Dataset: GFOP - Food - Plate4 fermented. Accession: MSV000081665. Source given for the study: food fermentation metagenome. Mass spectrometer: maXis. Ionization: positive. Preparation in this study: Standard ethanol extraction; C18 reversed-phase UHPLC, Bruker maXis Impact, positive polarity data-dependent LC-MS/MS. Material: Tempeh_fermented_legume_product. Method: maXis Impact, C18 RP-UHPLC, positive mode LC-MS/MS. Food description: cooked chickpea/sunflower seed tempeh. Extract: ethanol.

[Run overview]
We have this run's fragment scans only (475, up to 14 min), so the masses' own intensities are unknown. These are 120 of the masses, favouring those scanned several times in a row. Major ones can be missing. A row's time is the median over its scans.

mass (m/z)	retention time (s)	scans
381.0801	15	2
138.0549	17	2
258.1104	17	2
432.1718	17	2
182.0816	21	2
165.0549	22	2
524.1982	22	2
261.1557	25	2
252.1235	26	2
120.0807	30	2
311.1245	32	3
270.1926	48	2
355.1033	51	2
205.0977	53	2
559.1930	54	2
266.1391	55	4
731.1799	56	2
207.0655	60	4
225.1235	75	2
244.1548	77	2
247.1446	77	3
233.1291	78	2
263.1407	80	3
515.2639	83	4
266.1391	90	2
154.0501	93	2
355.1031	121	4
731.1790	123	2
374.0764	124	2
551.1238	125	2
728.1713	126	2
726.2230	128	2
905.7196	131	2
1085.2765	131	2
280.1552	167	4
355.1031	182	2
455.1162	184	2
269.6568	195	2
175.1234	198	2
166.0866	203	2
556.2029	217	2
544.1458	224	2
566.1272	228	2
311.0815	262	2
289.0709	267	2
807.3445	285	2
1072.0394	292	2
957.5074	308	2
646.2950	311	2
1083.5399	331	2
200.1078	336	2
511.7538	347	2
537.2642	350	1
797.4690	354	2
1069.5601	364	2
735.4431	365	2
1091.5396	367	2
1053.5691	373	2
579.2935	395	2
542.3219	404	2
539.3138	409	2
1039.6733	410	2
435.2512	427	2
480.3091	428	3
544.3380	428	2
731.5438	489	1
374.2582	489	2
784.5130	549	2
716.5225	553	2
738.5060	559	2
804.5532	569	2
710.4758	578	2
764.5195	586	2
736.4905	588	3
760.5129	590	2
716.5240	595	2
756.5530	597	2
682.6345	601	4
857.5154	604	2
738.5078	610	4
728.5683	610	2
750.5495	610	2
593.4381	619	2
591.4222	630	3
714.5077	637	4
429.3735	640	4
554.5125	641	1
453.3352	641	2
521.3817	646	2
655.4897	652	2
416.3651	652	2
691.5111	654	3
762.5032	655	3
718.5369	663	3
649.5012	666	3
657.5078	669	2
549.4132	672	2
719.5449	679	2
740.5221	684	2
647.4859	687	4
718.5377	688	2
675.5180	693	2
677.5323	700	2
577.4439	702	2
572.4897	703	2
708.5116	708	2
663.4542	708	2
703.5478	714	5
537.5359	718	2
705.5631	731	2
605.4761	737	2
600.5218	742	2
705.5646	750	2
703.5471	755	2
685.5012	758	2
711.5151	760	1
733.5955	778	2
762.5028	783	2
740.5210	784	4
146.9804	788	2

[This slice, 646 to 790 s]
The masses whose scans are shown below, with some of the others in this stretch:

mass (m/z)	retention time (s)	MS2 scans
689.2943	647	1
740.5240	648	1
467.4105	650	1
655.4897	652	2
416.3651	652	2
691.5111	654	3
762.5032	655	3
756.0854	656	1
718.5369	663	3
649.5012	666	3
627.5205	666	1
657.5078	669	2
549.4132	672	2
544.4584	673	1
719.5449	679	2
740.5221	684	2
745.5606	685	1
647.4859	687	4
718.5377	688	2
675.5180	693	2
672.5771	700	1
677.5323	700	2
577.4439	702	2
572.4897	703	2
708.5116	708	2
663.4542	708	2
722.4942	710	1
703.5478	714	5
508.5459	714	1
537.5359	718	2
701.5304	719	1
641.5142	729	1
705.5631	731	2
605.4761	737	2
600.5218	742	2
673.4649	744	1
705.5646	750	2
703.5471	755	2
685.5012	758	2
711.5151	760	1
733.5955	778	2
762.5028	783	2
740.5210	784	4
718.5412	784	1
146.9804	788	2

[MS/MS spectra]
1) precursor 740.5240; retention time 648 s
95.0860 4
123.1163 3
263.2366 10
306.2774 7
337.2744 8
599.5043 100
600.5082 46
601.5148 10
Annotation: phosphatidylethanolamine; PE 36:4; C41H74NO8P; [M+H]+.
Annotated peaks:
- m/z 599.5043 C39H67O4+ loss of C2H8NO4P
- m/z 337.2744 C21H37O3+
- m/z 263.2366 C18H31O+

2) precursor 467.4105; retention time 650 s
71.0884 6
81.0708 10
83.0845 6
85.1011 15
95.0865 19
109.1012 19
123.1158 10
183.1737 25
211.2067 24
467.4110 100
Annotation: Fragments with one fitting formula: 109.1012 C8H13+, 85.1011 C6H13+.

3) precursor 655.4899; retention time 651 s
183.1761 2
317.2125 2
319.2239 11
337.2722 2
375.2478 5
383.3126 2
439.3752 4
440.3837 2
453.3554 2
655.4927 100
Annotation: C39H68NaO6+; most likely C39H68O6 as [M+Na]+. No structure assigned. (p = 0.74).
Annotated peaks:
- m/z 655.4927 C39H68NaO6+ precursor
- m/z 453.3554 C25H50NaO5+
- m/z 439.3752 C25H52NaO4+
- m/z 383.3126 C21H44NaO4+
- m/z 337.2722 C19H38NaO3+
- m/z 319.2239 C18H32NaO3+
- m/z 317.2125 C20H29O3+

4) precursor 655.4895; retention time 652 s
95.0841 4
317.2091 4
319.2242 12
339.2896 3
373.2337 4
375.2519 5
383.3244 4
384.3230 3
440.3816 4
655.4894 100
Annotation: C39H68NaO6+; most likely C39H68O6 as [M+Na]+. No structure assigned. (p = 0.73).
Annotated peaks:
- m/z 655.4894 C39H68NaO6+ precursor
- m/z 373.2337 C21H34NaO4+
- m/z 339.2896 C21H39O3+
- m/z 319.2242 C18H32NaO3+
- m/z 317.2091 C18H30NaO3+

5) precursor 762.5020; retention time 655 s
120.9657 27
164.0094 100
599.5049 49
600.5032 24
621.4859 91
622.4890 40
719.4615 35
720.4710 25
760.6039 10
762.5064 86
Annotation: The ion is C41H74NNaO8P+. (p = 0.95). Likely class: Glycerophospholipids.
Annotated peaks:
- m/z 762.5064 C41H74NNaO8P+ precursor
- m/z 720.4710 C39H70NaO8P+•
- m/z 719.4615 C39H69NaO8P+ loss of C2H5N
- m/z 599.5049 C39H67O4+ loss of C2H7NNaO4P

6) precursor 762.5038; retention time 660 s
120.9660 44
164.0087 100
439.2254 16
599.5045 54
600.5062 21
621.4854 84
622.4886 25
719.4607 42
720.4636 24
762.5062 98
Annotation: C41H74NNaO8P+; most likely C41H74NO8P as [M+Na]+. No structure assigned. (p = 0.95). Likely class: Glycerophospholipids.
Annotated peaks:
- m/z 762.5062 C41H74NNaO8P+ precursor
- m/z 719.4607 C39H69NaO8P+ loss of C2H5N
- m/z 621.4854 C39H66NaO4+ loss of C2H8NO4P
- m/z 599.5045 C39H67O4+ loss of C2H7NNaO4P
- m/z 439.2254 C23H36O6P+
- m/z 164.0087 C2H8NNaO4P+

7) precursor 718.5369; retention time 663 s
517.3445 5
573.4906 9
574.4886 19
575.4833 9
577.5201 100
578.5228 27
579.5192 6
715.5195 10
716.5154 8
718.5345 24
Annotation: [M+H]+ of PE 34:1, C39H76NO8P (rule-based lipid annotation).
Annotated peaks:
- m/z 718.5345 C39H77NO8P+ precursor
- m/z 577.5201 C37H69O4+ loss of C2H8NO4P

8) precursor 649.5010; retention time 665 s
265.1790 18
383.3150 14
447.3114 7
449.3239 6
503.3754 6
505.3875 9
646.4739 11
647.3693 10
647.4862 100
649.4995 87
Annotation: Ranked ion formulas (unconfirmed): C34H69N2O9+ 0.17.

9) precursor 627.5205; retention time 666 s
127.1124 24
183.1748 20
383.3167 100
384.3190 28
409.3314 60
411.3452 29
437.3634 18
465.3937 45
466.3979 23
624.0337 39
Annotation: Fragments with one fitting formula: 127.1124 C8H15O+.

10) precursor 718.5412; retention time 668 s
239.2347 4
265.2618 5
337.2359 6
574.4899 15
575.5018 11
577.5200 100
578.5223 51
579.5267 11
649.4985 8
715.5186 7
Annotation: phosphatidylethanolamine; PE 34:1; C39H76NO8P; [M+H]+.
Annotated peaks:
- m/z 577.5200 C37H69O4+ loss of C2H8NO4P
- m/z 575.5018 C37H67O4+
- m/z 337.2359 C20H33O4+

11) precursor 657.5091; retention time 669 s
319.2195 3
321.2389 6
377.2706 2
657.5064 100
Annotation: Ion formula probably C39H70NaO6+.
Annotated peaks:
- m/z 657.5064 C39H70NaO6+ precursor
- m/z 321.2389 C18H34NaO3+

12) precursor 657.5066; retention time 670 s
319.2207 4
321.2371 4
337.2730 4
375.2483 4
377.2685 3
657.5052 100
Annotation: The ion is C39H70NaO6+. This scan alone may not settle the call.

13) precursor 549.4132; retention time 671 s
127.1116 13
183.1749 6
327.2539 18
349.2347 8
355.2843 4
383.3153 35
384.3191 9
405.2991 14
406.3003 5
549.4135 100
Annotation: C31H58NaO6+; most likely C31H58O6 as [M+Na]+. No structure assigned. (p = 1.00). Likely class: Glycerolipids.
Annotated peaks:
- m/z 549.4135 C31H58NaO6+ precursor
- m/z 405.2991 C23H42NaO4+ loss of C8H16O2
- m/z 383.3153 C23H43O4+ loss of C8H15NaO2
- m/z 355.2843 C21H39O4+ loss of C10H19NaO2
- m/z 349.2347 C19H34NaO4+
- m/z 327.2539 C19H35O4+
- m/z 183.1749 C12H23O+
- m/z 127.1116 C8H15O+

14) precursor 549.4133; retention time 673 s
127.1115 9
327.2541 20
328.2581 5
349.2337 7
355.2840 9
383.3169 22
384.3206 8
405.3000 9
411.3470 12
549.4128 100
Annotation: C31H58NaO6+; most likely C31H58O6 as [M+Na]+. No structure assigned. (p = 0.93). Likely class: Glycerolipids. This scan alone may not settle the call.
Annotated peaks:
- m/z 549.4128 C31H58NaO6+ precursor
- m/z 411.3470 C25H47O4+ loss of C6H11NaO2
- m/z 383.3169 C23H43O4+ loss of C8H15NaO2
- m/z 355.2840 C21H39O4+ loss of C10H19NaO2
- m/z 349.2337 C19H34NaO4+
- m/z 327.2541 C19H35O4+
- m/z 127.1115 C8H15O+

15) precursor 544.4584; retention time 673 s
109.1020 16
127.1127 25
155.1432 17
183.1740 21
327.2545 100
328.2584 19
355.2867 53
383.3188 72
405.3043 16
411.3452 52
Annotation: Appears at about the same time as scan 13, and together they fit one molecule, C31H58O6, as [M+Na]+ there and [M+NH4]+ here. That would make the ion C31H62NO6+.
Annotated peaks:
- m/z 411.3452 C25H47O4+ loss of C6H15NO2
- m/z 327.2545 C19H35O4+
- m/z 183.1740 C12H23O+
- m/z 155.1432 C10H19O+
- m/z 127.1127 C8H15O+
- m/z 109.1020 C8H13+

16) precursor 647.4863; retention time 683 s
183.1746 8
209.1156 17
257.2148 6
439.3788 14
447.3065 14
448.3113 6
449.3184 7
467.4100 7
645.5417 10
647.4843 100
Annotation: Ion formula probably C37H68NaO7+.
Annotated peaks:
- m/z 647.4843 C37H68NaO7+ precursor
- m/z 467.4100 C29H55O4+ loss of C8H13NaO3
- m/z 447.3065 C25H44NaO5+
- m/z 439.3788 C27H51O4+
- m/z 209.1156 C10H18NaO3+
- m/z 183.1746 C12H23O+

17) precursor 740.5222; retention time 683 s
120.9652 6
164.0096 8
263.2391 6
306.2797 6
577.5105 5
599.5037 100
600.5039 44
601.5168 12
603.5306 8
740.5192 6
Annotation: phosphatidylethanolamine; PE 36:4; C41H74NO8P; [M+H]+.
Annotated peaks:
- m/z 740.5192 C41H75NO8P+ precursor
- m/z 601.5168 C39H69O4+ loss of C2H6NO4P
- m/z 599.5037 C39H67O4+ loss of C2H8NO4P
- m/z 306.2797 C20H36NO+

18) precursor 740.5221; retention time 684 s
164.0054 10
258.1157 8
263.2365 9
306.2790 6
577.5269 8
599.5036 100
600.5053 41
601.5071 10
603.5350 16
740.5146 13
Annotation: [M+Na]+ of PE 34:1, C39H76NO8P. Another ion of the same compound would help confirm this. (p = 0.91).
Annotated peaks:
- m/z 740.5146 C39H76NNaO8P+ precursor
- m/z 306.2790 C20H36NO+
- m/z 263.2365 C18H31O+

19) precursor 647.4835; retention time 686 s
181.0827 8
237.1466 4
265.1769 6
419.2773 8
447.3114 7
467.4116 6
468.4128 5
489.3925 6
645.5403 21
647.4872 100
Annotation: Ion formula probably C37H68NaO7+. (p = 0.83). Likely class: Glycerolipids. This scan alone may not settle the call.
Annotated peaks:
- m/z 647.4872 C37H68NaO7+ precursor
- m/z 467.4116 C29H55O4+ loss of C8H13NaO3
- m/z 419.2773 C23H40NaO5+
- m/z 265.1769 C14H26NaO3+
- m/z 237.1466 C12H22NaO3+
- m/z 181.0827 C8H14NaO3+

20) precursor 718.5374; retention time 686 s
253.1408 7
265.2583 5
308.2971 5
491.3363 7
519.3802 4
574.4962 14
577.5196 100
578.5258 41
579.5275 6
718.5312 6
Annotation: Elutes with scan 18, and together they fit one molecule, C39H76NO8P, as [M+Na]+ there and [M+H]+ here. [M+H]+ of PE 34:1, C39H76NO8P (rule-based lipid annotation). Only the total of carbons and double bonds is known.
Annotated peaks:
- m/z 718.5312 C39H77NO8P+ precursor
- m/z 577.5196 C37H69O4+ loss of C2H8NO4P
- m/z 574.4962 C33H69NO4P+ loss of C6H8O4

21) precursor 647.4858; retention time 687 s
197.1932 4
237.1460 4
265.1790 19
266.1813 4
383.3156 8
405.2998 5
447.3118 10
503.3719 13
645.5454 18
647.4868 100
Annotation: Ion formula probably C37H68NaO7+.
Annotated peaks:
- m/z 647.4868 C37H68NaO7+ precursor
- m/z 503.3719 C29H52NaO5+ loss of C8H16O2
- m/z 405.2998 C25H41O4+
- m/z 383.3156 C23H43O4+
- m/z 265.1790 C16H25O3+
- m/z 237.1460 C12H22NaO3+

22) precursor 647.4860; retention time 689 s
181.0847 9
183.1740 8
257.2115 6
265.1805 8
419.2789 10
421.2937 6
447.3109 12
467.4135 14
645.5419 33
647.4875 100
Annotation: The ion is C37H68NaO7+. This scan alone may not settle the call.

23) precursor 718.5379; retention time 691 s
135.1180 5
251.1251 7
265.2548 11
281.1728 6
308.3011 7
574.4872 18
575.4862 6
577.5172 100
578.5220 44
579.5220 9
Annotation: Comes out with scan 18, and together they fit one molecule, C39H76NO8P, as [M+Na]+ there and [M+H]+ here. phosphatidylethanolamine; PE 34:1; C39H76NO8P; [M+H]+.
Annotated peaks:
- m/z 577.5172 C37H69O4+ loss of C2H8NO4P

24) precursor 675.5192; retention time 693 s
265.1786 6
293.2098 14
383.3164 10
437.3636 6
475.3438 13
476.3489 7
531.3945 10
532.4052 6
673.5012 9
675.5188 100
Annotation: Ion formula probably C39H72NaO7+.
Annotated peaks:
- m/z 675.5188 C39H72NaO7+ precursor
- m/z 437.3636 C27H49O4+
- m/z 383.3164 C23H43O4+
- m/z 293.2098 C16H30NaO3+
- m/z 265.1786 C14H26NaO3+

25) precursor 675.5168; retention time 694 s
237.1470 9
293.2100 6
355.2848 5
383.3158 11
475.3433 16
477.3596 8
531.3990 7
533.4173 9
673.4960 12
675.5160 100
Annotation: Ion formula probably C39H72NaO7+. (p = 0.88). Likely class: Glycerolipids. This scan alone may not settle the call.
Annotated peaks:
- m/z 675.5160 C39H72NaO7+ precursor
- m/z 533.4173 C31H58NaO5+ loss of C8H14O2
- m/z 477.3596 C29H49O5+
- m/z 383.3158 C23H43O4+
- m/z 355.2848 C21H39O4+
- m/z 237.1470 C12H22NaO3+

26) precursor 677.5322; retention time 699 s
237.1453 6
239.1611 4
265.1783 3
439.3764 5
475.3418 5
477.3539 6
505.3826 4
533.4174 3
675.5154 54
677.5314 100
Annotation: Ion formula probably C39H74NaO7+.

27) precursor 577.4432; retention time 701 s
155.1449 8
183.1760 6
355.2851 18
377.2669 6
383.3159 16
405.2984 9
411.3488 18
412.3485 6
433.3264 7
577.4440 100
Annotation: Ion formula probably C33H62NaO6+.
Annotated peaks:
- m/z 577.4440 C33H62NaO6+ precursor
- m/z 411.3488 C25H47O4+ loss of C8H15NaO2
- m/z 405.2984 C23H42NaO4+ loss of C10H20O2
- m/z 383.3159 C23H43O4+ loss of C10H19NaO2
- m/z 377.2669 C21H38NaO4+
- m/z 355.2851 C21H39O4+

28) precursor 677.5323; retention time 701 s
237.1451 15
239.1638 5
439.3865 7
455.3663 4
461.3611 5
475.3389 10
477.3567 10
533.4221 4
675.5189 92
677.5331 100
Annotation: Ion formula probably C39H74NaO7+.

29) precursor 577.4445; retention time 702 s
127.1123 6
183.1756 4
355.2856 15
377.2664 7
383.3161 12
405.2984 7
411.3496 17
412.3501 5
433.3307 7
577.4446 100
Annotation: The ion is C33H62NaO6+. (p = 1.00).
Annotated peaks:
- m/z 577.4446 C33H62NaO6+ precursor
- m/z 433.3307 C25H46NaO4+ loss of C8H16O2
- m/z 405.2984 C23H42NaO4+ loss of C10H20O2
- m/z 383.3161 C23H43O4+ loss of C10H19NaO2
- m/z 377.2664 C21H38NaO4+
- m/z 355.2856 C21H39O4+
- m/z 127.1123 C8H15O+

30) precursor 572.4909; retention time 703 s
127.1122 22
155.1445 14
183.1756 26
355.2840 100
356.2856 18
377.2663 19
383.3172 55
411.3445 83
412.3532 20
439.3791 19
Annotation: triacylglycerol; TG 30:0; C33H62O6; [M+NH4]+.
Annotated peaks:
- m/z 439.3791 C27H51O4+ loss of C6H15NO2
- m/z 383.3172 C23H43O4+ loss of C10H23NO2
- m/z 355.2840 C21H39O4+
- m/z 127.1122 C8H15O+

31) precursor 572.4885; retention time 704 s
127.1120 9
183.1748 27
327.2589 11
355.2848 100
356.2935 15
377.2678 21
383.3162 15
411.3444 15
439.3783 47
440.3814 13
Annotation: Lipid: TG 30:0 (C33H62O6, [M+NH4]+).
Annotated peaks:
- m/z 439.3783 C27H51O4+ loss of C6H15NO2
- m/z 383.3162 C23H43O4+ loss of C10H23NO2
- m/z 355.2848 C21H39O4+
- m/z 183.1748 C12H23O+
- m/z 127.1120 C8H15O+

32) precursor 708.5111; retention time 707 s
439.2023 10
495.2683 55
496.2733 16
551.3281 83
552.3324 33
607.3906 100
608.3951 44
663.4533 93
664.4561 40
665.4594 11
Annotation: Mass differences fit C2H7N to 663.4533. Ranked ion formulas (unconfirmed): C46H66N3O3+ 0.16.

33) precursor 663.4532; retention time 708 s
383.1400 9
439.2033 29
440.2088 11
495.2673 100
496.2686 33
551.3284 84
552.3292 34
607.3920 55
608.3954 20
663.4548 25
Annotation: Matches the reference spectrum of Tris(2,4-di-tert-butylphenyl)phosphate. Formula C42H63O4P, ion [M+H]+, structure CC(C)(C)c1ccc(OP(=O)(Oc2ccc(C(C)(C)C)cc2C(C)(C)C)Oc2ccc(C(C)(C)C)cc2C(C)(C)C)c(C(C)(C)C)c1. Belongs to Organic acids and derivatives > Organic phosphoric acids and derivatives.
Annotated peaks:
- m/z 663.4548 C42H64O4P+ precursor
- m/z 607.3920 C38H56O4P+ loss of C4H8
- m/z 551.3284 C34H48O4P+ loss of C8H16
- m/z 495.2673 C30H40O4P+ loss of C12H24
- m/z 439.2033 C26H32O4P+
- m/z 383.1400 C22H24O4P+

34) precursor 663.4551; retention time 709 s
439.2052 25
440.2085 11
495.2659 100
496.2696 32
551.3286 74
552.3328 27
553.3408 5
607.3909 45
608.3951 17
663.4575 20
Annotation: C42H63O4P, seen as [M+H]+. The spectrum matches Tris(2,4-di-tert-butylphenyl)phosphate, CC(C)(C)c1ccc(OP(=O)(Oc2ccc(C(C)(C)C)cc2C(C)(C)C)Oc2ccc(C(C)(C)C)cc2C(C)(C)C)c(C(C)(C)C)c1 (MSI level 2). Class: Organic acids and derivatives / Organic phosphoric acids and derivatives.
Annotated peaks:
- m/z 663.4575 C42H64O4P+ precursor
- m/z 607.3909 C38H56O4P+ loss of C4H8
- m/z 551.3286 C34H48O4P+ loss of C8H16
- m/z 495.2659 C30H40O4P+ loss of C12H24
- m/z 439.2052 C26H32O4P+

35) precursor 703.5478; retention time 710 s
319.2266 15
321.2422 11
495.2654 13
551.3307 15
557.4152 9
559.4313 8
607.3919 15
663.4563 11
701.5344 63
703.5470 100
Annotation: Ranked ion formulas (unconfirmed): C38H75N2O9+ 0.18.

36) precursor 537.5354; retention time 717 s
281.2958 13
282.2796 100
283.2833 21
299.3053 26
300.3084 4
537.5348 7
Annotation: Tentatively N-[2-(hexadecanoylamino)ethyl]hexadecanamide, CCCCCCCCCCCCCCCC(=O)NCCNC(=O)CCCCCCCCCCCCCCC or a related isomer (C34H68N2O2, [M+H]+). (p = 0.68). Likely class: Fatty Acyls.
Annotated peaks:
- m/z 537.5348 C34H69N2O2+ precursor
- m/z 299.3053 C18H39N2O+
- m/z 282.2796 C18H36NO+
- m/z 281.2958 C18H37N2+

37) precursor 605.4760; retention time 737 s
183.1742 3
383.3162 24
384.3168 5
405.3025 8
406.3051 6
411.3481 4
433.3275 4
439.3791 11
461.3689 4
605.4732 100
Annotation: C35H66NaO6+; most likely C35H66O6 as [M+Na]+. No structure assigned. (p = 1.00). Likely class: Glycerolipids.
Annotated peaks:
- m/z 605.4732 C35H66NaO6+ precursor
- m/z 439.3791 C27H51O4+ loss of C8H15NaO2
- m/z 433.3275 C25H46NaO4+ loss of C10H20O2
- m/z 411.3481 C25H47O4+ loss of C10H19NaO2
- m/z 383.3162 C23H43O4+
- m/z 183.1742 C12H23O+

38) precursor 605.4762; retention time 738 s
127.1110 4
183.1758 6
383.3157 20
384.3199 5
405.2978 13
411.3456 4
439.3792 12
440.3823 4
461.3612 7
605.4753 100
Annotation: Ion formula probably C35H66NaO6+.
Annotated peaks:
- m/z 605.4753 C35H66NaO6+ precursor
- m/z 461.3612 C27H50NaO4+ loss of C8H16O2
- m/z 439.3792 C27H51O4+ loss of C8H15NaO2
- m/z 405.2978 C23H42NaO4+
- m/z 383.3157 C23H43O4+
- m/z 127.1110 C8H15O+

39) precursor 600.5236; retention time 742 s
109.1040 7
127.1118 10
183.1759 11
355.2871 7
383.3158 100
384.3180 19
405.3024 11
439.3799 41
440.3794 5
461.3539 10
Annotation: Appears at about the same time as scan 37, and together they fit one molecule, C35H66O6, as [M+Na]+ there and [M+NH4]+ here. Lipid: TG 32:0 (C35H66O6, [M+NH4]+).
Annotated peaks:
- m/z 439.3799 C27H51O4+ loss of C8H19NO2
- m/z 383.3158 C23H43O4+
- m/z 127.1118 C8H15O+

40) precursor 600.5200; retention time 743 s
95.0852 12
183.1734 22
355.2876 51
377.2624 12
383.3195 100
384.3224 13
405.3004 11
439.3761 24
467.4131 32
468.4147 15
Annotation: Comes out with scan 37, and the two masses fit one molecule, C35H66O6, as [M+Na]+ there and [M+NH4]+ here. The ion is then C35H70NO6+.

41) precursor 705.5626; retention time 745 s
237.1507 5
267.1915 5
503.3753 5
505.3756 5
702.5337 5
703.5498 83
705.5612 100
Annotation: Ranked ion formulas (unconfirmed): C38H77N2O9+ 0.20.

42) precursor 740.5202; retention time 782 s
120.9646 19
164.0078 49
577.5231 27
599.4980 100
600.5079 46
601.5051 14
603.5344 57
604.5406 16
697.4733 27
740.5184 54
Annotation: The ion is C39H76NNaO8P+. Another ion of the same compound would help confirm this.

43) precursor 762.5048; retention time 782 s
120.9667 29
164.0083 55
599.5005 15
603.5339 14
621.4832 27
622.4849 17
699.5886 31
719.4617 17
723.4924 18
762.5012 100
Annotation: C41H74NNaO8P+; most likely C41H74NO8P as [M+Na]+. No structure assigned. (p = 1.00).
Annotated peaks:
- m/z 762.5012 C41H74NNaO8P+ precursor
- m/z 723.4924 C39H73NaO8P+ loss of C2HN
- m/z 719.4617 C39H69NaO8P+ loss of C2H5N
- m/z 621.4832 C39H66NaO4+ loss of C2H8NO4P
- m/z 599.5005 C37H68NaO4+ loss of C4H6NO4P
- m/z 164.0083 C2H8NNaO4P+

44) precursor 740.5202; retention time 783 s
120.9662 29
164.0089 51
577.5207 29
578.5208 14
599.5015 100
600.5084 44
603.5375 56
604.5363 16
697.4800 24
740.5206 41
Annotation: Elutes with scan 43, and together they fit one molecule, C41H74NO8P, as [M+Na]+ there and [M+H]+ here. Without that clue: [M+Na]+ of PE 34:1, C39H76NO8P. Another ion of the same compound would help confirm this. (p = 0.93).
Annotated peaks:
- m/z 740.5206 C39H76NNaO8P+ precursor
- m/z 697.4800 C37H71NaO8P+ loss of C2H5N
- m/z 600.5084 C33H72NNaO4P+ loss of C6H4O4
- m/z 599.5015 C37H68NaO4+ loss of C2H8NO4P
- m/z 577.5207 C37H69O4+ loss of C2H7NNaO4P
- m/z 164.0089 C2H8NNaO4P+

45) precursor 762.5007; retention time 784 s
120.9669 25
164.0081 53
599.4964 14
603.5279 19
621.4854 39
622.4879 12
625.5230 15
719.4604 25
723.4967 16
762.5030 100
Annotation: Appears at about the same time as scan 44, and together they fit one molecule, C39H76NO8P, as [M+Na]+ there and [M+2Na-H]+ here. Going by this scan only: C41H74NNaO8P+; most likely C41H74NO8P as [M+Na]+. No structure assigned. (p = 0.88). Likely class: Glycerophospholipids.
Annotated peaks:
- m/z 762.5030 C41H74NNaO8P+ precursor
- m/z 719.4604 C39H69NaO8P+ loss of C2H5N
- m/z 621.4854 C39H66NaO4+ loss of C2H8NO4P
- m/z 164.0081 C2H8NNaO4P+

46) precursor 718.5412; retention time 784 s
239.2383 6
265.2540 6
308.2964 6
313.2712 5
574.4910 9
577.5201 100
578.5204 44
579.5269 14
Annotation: Appears at about the same time as scan 44, and together they fit one molecule, C39H76NO8P, as [M+Na]+ there and [M+H]+ here. [M+H]+ of PE 34:1, C39H76NO8P (rule-based lipid annotation).
Annotated peaks:
- m/z 577.5201 C37H69O4+ loss of C2H8NO4P

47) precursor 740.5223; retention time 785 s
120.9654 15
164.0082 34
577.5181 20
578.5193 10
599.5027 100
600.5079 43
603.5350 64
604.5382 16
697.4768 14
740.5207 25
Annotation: Comes out with scan 43, and together they fit one molecule, C41H74NO8P, as [M+Na]+ there and [M+H]+ here. Without that clue: [M+Na]+ of PE 34:1, C39H76NO8P. Another ion of the same compound would help confirm this. (p = 0.93).
Annotated peaks:
- m/z 740.5207 C39H76NNaO8P+ precursor
- m/z 697.4768 C37H71NaO8P+ loss of C2H5N
- m/z 599.5027 C37H68NaO4+ loss of C2H8NO4P
- m/z 164.0082 C2H8NNaO4P+

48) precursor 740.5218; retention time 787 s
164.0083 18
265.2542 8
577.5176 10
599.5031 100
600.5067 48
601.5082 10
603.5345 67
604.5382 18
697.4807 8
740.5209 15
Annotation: Elutes with scan 43, and the two masses fit one molecule, C41H74NO8P, as [M+Na]+ there and [M+H]+ here. From this scan alone: [M+Na]+ of PE 34:1, C39H76NO8P. Another ion of the same compound would help confirm this. (p = 0.92).
Annotated peaks:
- m/z 740.5209 C39H76NNaO8P+ precursor
- m/z 697.4807 C37H71NaO8P+ loss of C2H5N
- m/z 603.5345 C37H72NaO4+ loss of C2H4NO4P
- m/z 599.5031 C37H68NaO4+ loss of C2H8NO4P
- m/z 164.0083 C2H8NNaO4P+

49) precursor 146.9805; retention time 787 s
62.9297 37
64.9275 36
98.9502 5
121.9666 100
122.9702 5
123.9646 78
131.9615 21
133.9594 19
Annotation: Reads as inorganic or metal-containing ion. (p = 0.80)

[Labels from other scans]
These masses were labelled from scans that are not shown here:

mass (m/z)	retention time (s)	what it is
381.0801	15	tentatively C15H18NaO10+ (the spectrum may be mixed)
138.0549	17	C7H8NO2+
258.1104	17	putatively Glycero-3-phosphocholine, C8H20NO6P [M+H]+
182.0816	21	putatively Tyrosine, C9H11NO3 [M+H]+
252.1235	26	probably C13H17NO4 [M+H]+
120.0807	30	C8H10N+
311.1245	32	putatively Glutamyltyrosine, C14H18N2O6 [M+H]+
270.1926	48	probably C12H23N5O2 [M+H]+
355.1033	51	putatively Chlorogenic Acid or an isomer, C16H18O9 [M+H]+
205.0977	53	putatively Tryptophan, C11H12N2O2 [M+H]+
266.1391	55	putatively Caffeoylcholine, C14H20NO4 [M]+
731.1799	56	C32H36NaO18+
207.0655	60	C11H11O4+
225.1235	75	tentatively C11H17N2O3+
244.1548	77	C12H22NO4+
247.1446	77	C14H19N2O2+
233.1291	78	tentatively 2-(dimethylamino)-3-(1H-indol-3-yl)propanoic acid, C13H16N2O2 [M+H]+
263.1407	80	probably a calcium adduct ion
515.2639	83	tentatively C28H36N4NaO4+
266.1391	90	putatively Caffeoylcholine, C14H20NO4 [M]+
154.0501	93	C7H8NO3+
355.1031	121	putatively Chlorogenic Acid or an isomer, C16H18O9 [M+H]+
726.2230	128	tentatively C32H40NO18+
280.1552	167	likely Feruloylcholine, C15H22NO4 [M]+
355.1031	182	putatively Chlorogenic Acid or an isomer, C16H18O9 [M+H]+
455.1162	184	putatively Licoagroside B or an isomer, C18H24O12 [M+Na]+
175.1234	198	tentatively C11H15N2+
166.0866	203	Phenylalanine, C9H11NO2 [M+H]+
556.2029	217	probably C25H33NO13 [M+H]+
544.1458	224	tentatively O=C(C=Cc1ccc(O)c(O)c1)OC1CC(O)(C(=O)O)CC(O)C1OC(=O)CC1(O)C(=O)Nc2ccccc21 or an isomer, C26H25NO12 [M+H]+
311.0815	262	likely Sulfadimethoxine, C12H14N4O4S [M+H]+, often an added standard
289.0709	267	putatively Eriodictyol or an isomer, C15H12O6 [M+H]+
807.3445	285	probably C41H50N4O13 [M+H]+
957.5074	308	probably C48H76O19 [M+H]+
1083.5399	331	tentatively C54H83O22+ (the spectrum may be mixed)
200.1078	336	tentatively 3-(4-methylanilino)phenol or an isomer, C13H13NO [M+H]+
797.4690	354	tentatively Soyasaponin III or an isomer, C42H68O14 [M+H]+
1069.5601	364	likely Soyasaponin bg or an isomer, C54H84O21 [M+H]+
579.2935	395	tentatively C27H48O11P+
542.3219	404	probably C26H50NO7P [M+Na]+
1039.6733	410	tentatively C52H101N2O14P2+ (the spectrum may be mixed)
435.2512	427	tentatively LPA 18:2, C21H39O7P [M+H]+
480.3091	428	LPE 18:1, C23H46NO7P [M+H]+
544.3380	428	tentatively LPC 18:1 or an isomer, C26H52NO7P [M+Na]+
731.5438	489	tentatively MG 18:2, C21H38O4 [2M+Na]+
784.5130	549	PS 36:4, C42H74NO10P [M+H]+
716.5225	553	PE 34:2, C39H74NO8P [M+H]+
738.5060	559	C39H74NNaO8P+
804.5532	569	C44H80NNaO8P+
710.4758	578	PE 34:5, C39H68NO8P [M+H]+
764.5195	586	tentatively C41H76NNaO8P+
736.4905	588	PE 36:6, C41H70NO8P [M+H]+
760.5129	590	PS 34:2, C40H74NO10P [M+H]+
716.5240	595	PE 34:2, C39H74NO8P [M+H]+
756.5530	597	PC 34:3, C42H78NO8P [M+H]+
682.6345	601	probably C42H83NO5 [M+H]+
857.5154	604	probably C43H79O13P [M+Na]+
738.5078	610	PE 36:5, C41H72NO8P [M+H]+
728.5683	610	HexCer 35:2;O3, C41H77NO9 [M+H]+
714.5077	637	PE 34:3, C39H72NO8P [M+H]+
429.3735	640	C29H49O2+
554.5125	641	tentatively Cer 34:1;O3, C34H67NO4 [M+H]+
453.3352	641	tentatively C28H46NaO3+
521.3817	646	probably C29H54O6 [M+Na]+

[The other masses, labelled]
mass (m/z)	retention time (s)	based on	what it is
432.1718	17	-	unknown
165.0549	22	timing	probably [M+H-NH3]+ of the molecule that gives 182.0816 (putatively Tyrosine)
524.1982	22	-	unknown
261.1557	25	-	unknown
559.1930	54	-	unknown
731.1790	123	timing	probably [2M+Na]+ of the molecule that gives 355.1031 (putatively Chlorogenic Acid or an isomer)
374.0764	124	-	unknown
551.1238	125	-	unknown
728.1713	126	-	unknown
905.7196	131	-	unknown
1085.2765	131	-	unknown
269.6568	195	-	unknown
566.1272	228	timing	probably [M+Na]+ of the molecule that gives 544.1458 (C26H25NO12)
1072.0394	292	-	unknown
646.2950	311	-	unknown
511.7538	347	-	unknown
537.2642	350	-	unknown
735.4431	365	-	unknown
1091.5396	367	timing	probably [M+Na]+ of the molecule that gives 1069.5601 (likely Soyasaponin bg or an isomer)
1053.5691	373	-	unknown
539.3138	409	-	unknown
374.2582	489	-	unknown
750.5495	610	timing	probably [M+Na]+ of the molecule that gives 728.5683 (HexCer 35:2;O3)
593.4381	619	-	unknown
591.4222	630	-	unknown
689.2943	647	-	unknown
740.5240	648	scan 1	PE 36:4, C41H74NO8P [M+H]+
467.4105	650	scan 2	unknown
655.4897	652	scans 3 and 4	probably C39H68O6 [M+Na]+
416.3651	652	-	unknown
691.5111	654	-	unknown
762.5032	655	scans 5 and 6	probably C41H74NO8P [M+Na]+
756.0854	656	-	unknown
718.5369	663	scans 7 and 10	PE 34:1, C39H76NO8P [M+H]+
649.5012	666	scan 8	unknown
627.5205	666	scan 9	unknown
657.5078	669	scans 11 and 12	tentatively C39H70NaO6+
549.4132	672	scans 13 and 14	probably C31H58O6 [M+Na]+
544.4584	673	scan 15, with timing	probably [M+NH4]+ of the molecule that gives 549.4132 (C31H58O6)
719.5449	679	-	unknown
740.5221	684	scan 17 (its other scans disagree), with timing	PE 36:4, C41H74NO8P [M+H]+, though it may just be [M+Na]+ of the molecule that gives 718.5377 (PE 34:1)
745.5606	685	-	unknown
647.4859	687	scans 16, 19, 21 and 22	tentatively C37H68NaO7+
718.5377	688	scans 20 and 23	PE 34:1, C39H76NO8P [M+H]+
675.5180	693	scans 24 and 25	tentatively C39H72NaO7+
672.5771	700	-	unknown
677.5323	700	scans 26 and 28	tentatively C39H74NaO7+
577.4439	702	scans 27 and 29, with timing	probably [M+Na]+ of the molecule that gives 572.4897 (TG 30:0)
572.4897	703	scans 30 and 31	TG 30:0, C33H62O6 [M+NH4]+
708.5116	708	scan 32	unknown
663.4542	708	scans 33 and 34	putatively Tris(2,4-di-tert-butylphenyl)phosphate, C42H63O4P [M+H]+, usually a lab contaminant
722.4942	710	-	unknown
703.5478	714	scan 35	unknown
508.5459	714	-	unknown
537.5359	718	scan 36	tentatively N-[2-(hexadecanoylamino)ethyl]hexadecanamide or an isomer, C34H68N2O2 [M+H]+, usually a lab contaminant
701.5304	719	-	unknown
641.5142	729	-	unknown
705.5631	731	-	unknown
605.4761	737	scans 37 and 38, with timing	probably [M+Na]+ of the molecule that gives 600.5218 (TG 32:0)
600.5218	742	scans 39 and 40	TG 32:0, C35H66O6 [M+NH4]+
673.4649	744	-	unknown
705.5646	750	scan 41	unknown
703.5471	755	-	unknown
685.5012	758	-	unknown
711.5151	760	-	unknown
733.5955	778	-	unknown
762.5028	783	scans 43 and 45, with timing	probably C41H74NO8P [M+Na]+, though it may just be [M+2Na-H]+ of the molecule that gives 718.5412 (PE 34:1)
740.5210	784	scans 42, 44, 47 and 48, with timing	probably [M+Na]+ of the molecule that gives 718.5412 (PE 34:1)
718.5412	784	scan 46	PE 34:1, C39H76NO8P [M+H]+
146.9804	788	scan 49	probably an inorganic or metal-containing ion

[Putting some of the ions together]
- At 21 s, 2 masses probably come from one molecule, putatively Tyrosine (C9H11NO3): 182.0816 [M+H]+ and 165.0549 [M+H-NH3]+.
- At 121 s, 2 masses probably come from one molecule, putatively Chlorogenic Acid or an isomer (C16H18O9): 355.1031 [M+H]+ and 731.1790 [2M+Na]+.
- At 224 s, 2 masses probably come from one molecule, tentatively O=C(C=Cc1ccc(O)c(O)c1)OC1CC(O)(C(=O)O)CC(O)C1OC(=O)CC1(O)C(=O)Nc2ccccc21 or an isomer (C26H25NO12): 544.1458 [M+H]+ and 566.1272 [M+Na]+.
- At 364 s, 2 masses probably come from one molecule, likely Soyasaponin bg or an isomer (C54H84O21): 1069.5601 [M+H]+ and 1091.5396 [M+Na]+.
- At 610 s, 2 masses probably come from one molecule, HexCer 35:2;O3 (C41H77NO9): 728.5683 [M+H]+ and 750.5495 [M+Na]+.
- At 672 s, 2 masses probably come from one molecule, C31H58O6: 549.4132 [M+Na]+ and 544.4584 [M+NH4]+.
- At 703 s, 2 masses probably come from one molecule, TG 30:0 (C33H62O6): 572.4897 [M+NH4]+ and 577.4439 [M+Na]+.
- At 742 s, 2 masses probably come from one molecule, TG 32:0 (C35H66O6): 600.5218 [M+NH4]+ and 605.4761 [M+Na]+.
- At 784 s, 2 masses probably come from one molecule, PE 34:1 (C39H76NO8P): 718.5412 [M+H]+ and 740.5210 [M+Na]+.